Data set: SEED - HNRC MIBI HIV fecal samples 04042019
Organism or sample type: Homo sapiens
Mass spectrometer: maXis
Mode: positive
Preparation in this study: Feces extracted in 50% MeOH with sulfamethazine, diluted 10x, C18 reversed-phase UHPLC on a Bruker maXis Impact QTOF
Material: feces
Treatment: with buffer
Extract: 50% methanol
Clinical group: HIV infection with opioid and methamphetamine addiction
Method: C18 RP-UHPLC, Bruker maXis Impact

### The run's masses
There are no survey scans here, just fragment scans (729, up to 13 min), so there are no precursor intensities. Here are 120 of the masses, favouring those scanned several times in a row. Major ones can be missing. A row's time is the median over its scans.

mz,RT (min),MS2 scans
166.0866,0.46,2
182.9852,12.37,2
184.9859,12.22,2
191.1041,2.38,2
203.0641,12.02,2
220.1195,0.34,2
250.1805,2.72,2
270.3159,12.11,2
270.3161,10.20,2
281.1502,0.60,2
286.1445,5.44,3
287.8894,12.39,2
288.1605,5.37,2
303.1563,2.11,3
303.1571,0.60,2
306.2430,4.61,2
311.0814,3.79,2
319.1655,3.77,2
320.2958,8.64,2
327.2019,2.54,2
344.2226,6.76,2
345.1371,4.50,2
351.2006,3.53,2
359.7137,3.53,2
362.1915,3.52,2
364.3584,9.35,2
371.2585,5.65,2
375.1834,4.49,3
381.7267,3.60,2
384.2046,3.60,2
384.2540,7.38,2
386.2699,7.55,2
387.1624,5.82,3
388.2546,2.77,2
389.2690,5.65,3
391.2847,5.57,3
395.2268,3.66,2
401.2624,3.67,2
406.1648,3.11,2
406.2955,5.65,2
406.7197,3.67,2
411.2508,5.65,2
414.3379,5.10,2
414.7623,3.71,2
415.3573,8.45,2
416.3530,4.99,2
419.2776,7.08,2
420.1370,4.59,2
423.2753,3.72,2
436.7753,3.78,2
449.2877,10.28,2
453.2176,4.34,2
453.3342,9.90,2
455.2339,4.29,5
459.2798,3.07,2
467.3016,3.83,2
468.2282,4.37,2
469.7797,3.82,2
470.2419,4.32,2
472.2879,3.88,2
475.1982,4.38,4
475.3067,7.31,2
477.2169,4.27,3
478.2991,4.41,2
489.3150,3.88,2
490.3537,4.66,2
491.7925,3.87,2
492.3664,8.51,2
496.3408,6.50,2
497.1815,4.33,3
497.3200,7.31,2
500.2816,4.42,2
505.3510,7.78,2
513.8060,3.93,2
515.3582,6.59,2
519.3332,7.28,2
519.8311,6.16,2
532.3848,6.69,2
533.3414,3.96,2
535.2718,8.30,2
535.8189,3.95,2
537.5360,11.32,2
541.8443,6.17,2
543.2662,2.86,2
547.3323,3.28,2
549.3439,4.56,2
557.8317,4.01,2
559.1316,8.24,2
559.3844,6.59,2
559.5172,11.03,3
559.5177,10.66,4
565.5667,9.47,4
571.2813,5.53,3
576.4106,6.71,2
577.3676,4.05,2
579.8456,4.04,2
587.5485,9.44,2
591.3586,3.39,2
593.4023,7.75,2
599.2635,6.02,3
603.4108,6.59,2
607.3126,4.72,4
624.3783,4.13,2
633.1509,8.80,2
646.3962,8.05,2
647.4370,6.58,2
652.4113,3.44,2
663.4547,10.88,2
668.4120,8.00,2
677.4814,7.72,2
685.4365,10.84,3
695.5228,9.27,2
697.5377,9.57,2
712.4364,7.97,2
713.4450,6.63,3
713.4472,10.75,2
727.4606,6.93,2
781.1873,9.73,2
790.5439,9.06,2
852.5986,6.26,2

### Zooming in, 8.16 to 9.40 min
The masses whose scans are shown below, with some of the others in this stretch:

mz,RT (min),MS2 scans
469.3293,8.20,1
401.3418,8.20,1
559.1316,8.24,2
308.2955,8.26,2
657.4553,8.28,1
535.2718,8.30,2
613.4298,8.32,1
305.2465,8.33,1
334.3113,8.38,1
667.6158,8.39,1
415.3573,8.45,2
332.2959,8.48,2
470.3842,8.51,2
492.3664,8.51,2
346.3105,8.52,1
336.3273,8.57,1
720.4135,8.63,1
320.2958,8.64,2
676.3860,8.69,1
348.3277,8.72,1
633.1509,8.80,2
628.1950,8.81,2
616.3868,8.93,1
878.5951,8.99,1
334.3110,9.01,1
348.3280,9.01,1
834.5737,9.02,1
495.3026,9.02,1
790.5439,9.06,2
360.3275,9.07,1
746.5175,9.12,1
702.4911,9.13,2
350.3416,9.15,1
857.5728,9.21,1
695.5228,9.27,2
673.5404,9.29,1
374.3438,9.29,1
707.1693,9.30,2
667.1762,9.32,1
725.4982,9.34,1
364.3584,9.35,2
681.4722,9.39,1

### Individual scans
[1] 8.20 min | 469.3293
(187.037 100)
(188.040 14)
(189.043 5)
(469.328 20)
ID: Ion formula probably C28H46NaO4+. Another ion of the same compound would help confirm this. Estimated probability 0.88.
Assigned peaks: 187.037: C9H8NaO3+; 469.328: C28H46NaO4+ (precursor)

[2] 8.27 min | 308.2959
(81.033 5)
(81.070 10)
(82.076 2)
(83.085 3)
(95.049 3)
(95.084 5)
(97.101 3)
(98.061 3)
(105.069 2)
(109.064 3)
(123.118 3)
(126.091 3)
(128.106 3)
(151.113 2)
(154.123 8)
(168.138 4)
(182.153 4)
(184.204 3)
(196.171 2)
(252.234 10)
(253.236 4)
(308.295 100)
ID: Ion formula probably C20H38NO+. Estimated probability 0.80.
Assigned peaks: 81.033: C5H5O+; 81.070: C6H9+; 83.085: C6H11+; 95.049: C6H7O+; 97.101: C7H13+; 98.061: C5H8NO+; 105.069: C8H9+; 109.064: C7H9O+; 123.118: C9H15+; 126.091: C7H12NO+; 128.106: C7H14NO+; 154.123: C9H16NO+; 168.138: C10H18NO+; 308.295: C20H38NO+ (precursor)

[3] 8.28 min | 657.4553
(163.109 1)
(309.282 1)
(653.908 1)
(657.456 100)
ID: Composition C34H66NaO10+; not identified further. Another ion of the same compound would help confirm this.

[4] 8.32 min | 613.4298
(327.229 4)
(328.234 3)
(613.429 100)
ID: C32H62NaO9+; most likely C32H62O9 as [M+Na]+. No structure assigned. Estimated probability 0.89. Class: Fatty Acyls. Another ion of the same compound would help confirm this.

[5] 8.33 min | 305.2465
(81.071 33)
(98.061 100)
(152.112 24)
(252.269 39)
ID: Ion formula probably C18H34NaO2+. Another ion of the same compound would help confirm this. Some main peaks are unassigned, so the spectrum may be mixed.

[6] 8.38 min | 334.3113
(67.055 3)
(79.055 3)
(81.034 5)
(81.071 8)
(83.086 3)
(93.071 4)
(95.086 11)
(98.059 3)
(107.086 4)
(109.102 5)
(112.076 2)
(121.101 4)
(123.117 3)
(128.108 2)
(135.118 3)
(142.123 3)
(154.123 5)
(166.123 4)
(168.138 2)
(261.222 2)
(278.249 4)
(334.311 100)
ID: Composition C22H40NO+; not identified further. Estimated probability 1.00.
Assigned peaks: 67.055: C5H7+; 79.055: C6H7+; 81.034: C5H5O+; 81.071: C6H9+; 83.086: C6H11+; 93.071: C7H9+; 95.086: C7H11+; 98.059: C5H8NO+; 107.086: C8H11+; 109.102: C8H13+; 112.076: C6H10NO+; 121.101: C9H13+; 123.117: C9H15+; 135.118: C10H15+; 142.123: C8H16NO+; 154.123: C9H16NO+; 166.123: C10H16NO+; 168.138: C10H18NO+; 261.222: C18H29O+; 334.311: C22H40NO+ (precursor)

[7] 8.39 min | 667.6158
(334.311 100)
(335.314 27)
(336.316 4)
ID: The ion at 334.311 would be the monomer if this is a proton-bound dimer. Ranked ion formulas (unconfirmed): C44H79N2O2+, score 0.28.

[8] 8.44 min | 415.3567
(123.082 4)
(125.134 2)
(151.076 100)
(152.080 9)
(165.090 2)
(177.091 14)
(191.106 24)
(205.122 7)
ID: C28H47O2+; most likely C28H46O2 as [M+H]+. No structure assigned. Estimated probability 0.70.
Candidates for C28H46O2 [M+H]+, with the chance of each: CC(C)=CCCC(C)CCCC(C)CCCC1(C)CCc2cc(O)c(C)c(C)c2O1: 0.28; CC(C)=CCCC(C)CCCC(C)CCCC1(C)CCc2c(C)c(O)cc(C)c2O1: 0.13; something else: 0.59
Assigned peaks: 151.076: C9H11O2+; 177.091: C11H13O2+; 191.106: C12H15O2+; 205.122: C13H17O2+

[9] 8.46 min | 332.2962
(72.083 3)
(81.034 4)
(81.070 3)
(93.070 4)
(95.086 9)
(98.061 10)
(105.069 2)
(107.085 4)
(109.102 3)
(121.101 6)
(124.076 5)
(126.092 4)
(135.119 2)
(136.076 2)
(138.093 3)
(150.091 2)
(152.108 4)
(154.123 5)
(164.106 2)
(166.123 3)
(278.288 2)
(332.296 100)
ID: Probably FA 18:3 amide of pyrrolidine, C22H37NO, as [M+H]+. Estimated probability 0.72.
Assigned peaks: 81.034: C5H5O+; 81.070: C6H9+; 93.070: C7H9+; 95.086: C7H11+; 98.061: C5H8NO+; 107.085: C8H11+; 109.102: C8H13+; 121.101: C9H13+; 124.076: C7H10NO+; 126.092: C7H12NO+; 136.076: C8H10NO+; 150.091: C9H12NO+; 152.108: C9H14NO+; 154.123: C9H16NO+; 164.106: C10H14NO+; 166.123: C10H16NO+; 332.296: C22H38NO+ (precursor)

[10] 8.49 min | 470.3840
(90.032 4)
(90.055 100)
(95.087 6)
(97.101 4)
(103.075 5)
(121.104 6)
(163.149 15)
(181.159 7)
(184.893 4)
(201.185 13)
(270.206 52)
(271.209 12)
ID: C27H52NO5+; most likely C27H51NO5 as [M+H]+. No structure assigned. Estimated probability 0.96.
Assigned peaks: 90.055: C3H8NO2+; 97.101: C7H13+; 103.075: C5H11O2+; 181.159: C12H21O+; 201.185: C12H25O2+; 270.206: C15H28NO3+

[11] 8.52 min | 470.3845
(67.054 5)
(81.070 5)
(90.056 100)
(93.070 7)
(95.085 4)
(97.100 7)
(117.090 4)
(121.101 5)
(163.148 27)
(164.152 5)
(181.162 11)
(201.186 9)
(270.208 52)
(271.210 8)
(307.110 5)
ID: C27H52NO5+; most likely C27H51NO5 as [M+H]+. No structure assigned. Estimated probability 0.95.
Assigned peaks: 67.054: C5H7+; 81.070: C6H9+; 90.056: C3H8NO2+; 93.070: C7H9+; 97.100: C7H13+; 121.101: C9H13+; 163.148: C12H19+; 270.208: C15H28NO3+

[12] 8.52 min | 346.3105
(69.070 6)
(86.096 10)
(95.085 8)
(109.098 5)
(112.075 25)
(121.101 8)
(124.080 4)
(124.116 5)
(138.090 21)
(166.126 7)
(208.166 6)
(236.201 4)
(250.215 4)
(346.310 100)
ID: A weak lead: FA 18:3 amide of piperidine, C23H39NO, [M+H]+. Estimated probability 0.73.
Assigned peaks: 69.070: C5H9+; 86.096: C5H12N+; 95.085: C7H11+; 112.075: C6H10NO+; 121.101: C9H13+; 236.201: C15H26NO+; 346.310: C23H40NO+ (precursor)

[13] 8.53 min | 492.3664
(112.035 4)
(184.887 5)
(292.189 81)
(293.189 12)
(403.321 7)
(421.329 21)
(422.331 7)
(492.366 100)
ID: Comes out with scan 10, and together they fit one molecule, C27H51NO5, as [M+H]+ there and [M+Na]+ here. So this ion is probably C27H51NNaO5+.
Assigned peaks: 292.189: C15H27NNaO3+; 403.321: C26H43O3+; 421.329: C24H46NaO4+; 492.366: C27H51NNaO5+ (precursor)

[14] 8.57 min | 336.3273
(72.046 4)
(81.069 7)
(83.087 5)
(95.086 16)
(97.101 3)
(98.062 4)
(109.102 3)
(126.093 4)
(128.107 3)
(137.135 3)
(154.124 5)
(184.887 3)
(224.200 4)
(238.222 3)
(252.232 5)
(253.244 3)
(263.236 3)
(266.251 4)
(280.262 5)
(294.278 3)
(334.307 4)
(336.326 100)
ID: Probably FA 18:2 amide of isobutylamine, C22H41NO, as [M+H]+.

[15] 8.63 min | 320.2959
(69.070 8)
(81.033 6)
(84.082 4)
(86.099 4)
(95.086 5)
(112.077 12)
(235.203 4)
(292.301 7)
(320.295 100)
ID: Composition C21H38NO+; not identified further. Estimated probability 1.00.
Assigned peaks: 69.070: C5H9+; 81.033: C5H5O+; 95.086: C7H11+; 292.301: C20H38N+; 320.295: C21H38NO+ (precursor)

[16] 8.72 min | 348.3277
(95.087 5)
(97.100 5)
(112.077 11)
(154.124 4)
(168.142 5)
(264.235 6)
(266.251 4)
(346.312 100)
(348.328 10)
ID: Ranked ion formulas (unconfirmed): C23H42NO+, score 0.40.

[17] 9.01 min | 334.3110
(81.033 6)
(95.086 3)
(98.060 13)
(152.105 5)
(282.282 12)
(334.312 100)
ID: Composition C22H40NO+; not identified further. Estimated probability 0.99.
Assigned peaks: 81.033: C5H5O+; 95.086: C7H11+; 98.060: C5H8NO+; 334.312: C22H40NO+ (precursor)

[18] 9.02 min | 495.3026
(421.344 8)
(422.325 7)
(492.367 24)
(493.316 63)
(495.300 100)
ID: Ion formula probably C33H39N2O2+. A better scan would help confirm this.

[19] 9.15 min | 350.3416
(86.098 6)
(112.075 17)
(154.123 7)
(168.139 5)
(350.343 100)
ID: C23H44NO+; most likely C23H43NO as [M+H]+. No structure assigned. Estimated probability 0.86.
Assigned peaks: 112.075: C6H10NO+; 154.123: C9H16NO+; 168.139: C10H18NO+; 350.343: C23H44NO+ (precursor)

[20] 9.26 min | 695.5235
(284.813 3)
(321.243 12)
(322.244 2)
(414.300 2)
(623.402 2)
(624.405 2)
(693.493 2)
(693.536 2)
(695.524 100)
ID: Ion formula probably C42H72NaO6+. A better scan would help confirm this.

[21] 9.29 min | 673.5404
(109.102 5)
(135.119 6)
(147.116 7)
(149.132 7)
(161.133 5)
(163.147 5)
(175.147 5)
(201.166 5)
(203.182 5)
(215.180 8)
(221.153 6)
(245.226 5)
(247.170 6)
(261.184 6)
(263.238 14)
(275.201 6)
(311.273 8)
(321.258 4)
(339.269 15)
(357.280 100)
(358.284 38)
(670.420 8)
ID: Ion formula probably C42H73O6+. Estimated probability 0.55.
Candidates for C42H72O6 [M+H]+, with the chance of each: CCCCCCC(O)CC=CCCCCCCCC(=O)OC1CCC2(C)C(CCC3C2CC(O)C2(C)C(C(C)CCC(=O)O)CCC32)C1 (in silico): 0.07; CCCCCCC(O)CC=CCCCCCCCC(=O)OC1CCC2(C)C(C1)CC(O)C1C2CCC2(C)C(C(C)CCC(=O)O)CCC12 (in silico): 0.04; something else: 0.89
Assigned peaks: 109.102: C8H13+; 149.132: C11H17+; 161.133: C12H17+; 215.180: C16H23+; 221.153: C14H21O2+; 245.226: C18H29+; 247.170: C16H23O2+; 263.238: C18H31O+; 275.201: C18H27O2+; 311.273: C23H35+; 321.258: C24H33+; 339.269: C24H35O+; 357.280: C24H37O2+

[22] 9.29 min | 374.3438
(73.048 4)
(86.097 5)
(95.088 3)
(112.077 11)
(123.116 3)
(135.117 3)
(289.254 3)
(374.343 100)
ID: Ion formula probably C25H44NO+. A better scan would help confirm this. Estimated probability 0.66.
Candidates for C25H43NO [M+H]+, with the chance of each: CC(CCC(C)(C)N)C1CCC2C3CC=C4CC(O)CCC4C3CCC12C: 0.14; CC(CCC(C)(C)O)C1CCC2C3CC=C4CC(N)CCC4C3CCC12C: 0.08; CCCCCCNC1CCC2C3CC=C4CC(O)CCC4(C)C3CCC12C: 0.04; something else: 0.74
Assigned peaks: 86.097: C5H12N+; 112.077: C6H10NO+; 135.117: C10H15+; 374.343: C25H44NO+ (precursor)

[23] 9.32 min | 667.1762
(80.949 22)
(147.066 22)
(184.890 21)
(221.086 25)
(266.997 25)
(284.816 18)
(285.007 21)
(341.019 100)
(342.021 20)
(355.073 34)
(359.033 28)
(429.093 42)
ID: Reads as siloxane background ion. A better scan would help confirm this. Estimated probability 0.93.

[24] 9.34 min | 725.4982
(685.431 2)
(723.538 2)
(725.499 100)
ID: Ion formula probably C39H74KO9+. Another ion of the same compound would help confirm this.

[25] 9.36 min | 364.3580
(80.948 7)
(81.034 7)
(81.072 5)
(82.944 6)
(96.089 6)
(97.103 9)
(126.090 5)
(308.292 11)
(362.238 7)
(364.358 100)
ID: Ion formula probably C24H46NO+. A better scan would help confirm this.

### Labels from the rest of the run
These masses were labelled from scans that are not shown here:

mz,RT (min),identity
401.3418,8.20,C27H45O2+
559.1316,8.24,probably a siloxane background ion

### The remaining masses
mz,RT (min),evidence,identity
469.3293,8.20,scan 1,tentatively C28H46NaO4+
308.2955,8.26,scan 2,tentatively C20H38NO+
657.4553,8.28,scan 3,probably C34H66NaO10+
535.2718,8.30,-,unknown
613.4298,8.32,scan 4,probably C32H62O9 [M+Na]+
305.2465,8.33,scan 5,tentatively C18H34NaO2+ (the spectrum may be mixed)
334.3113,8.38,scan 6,C22H40NO+
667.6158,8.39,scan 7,unknown
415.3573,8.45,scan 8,probably C28H46O2 [M+H]+
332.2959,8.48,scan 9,"likely FA 18:3 amide of pyrrolidine, C22H37NO [M+H]+"
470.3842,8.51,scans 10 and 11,probably C27H51NO5 [M+H]+
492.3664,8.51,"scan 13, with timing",probably [M+Na]+ of the molecule that gives 470.3842 (C27H51NO5)
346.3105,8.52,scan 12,"tentatively FA 18:3 amide of piperidine, C23H39NO [M+H]+"
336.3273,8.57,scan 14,"likely FA 18:2 amide of isobutylamine, C22H41NO [M+H]+"
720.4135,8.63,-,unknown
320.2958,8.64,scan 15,C21H38NO+
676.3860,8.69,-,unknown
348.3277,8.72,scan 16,unknown
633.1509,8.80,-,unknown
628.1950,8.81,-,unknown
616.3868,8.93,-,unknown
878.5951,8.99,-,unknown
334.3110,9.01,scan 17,C22H40NO+
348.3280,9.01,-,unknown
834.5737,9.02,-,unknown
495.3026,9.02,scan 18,tentatively C33H39N2O2+
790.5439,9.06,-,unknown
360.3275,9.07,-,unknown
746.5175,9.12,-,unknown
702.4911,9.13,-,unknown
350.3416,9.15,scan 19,probably C23H43NO [M+H]+
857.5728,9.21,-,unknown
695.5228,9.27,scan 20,tentatively C42H72NaO6+
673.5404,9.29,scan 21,tentatively C42H73O6+
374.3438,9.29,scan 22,tentatively C25H44NO+
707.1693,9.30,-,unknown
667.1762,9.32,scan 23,probably a siloxane background ion
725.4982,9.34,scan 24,tentatively C39H74KO9+
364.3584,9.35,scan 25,tentatively C24H46NO+
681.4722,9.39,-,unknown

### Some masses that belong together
- At 8.51 min, 2 masses probably come from one molecule, C27H51NO5: 470.3842 [M+H]+ and 492.3664 [M+Na]+.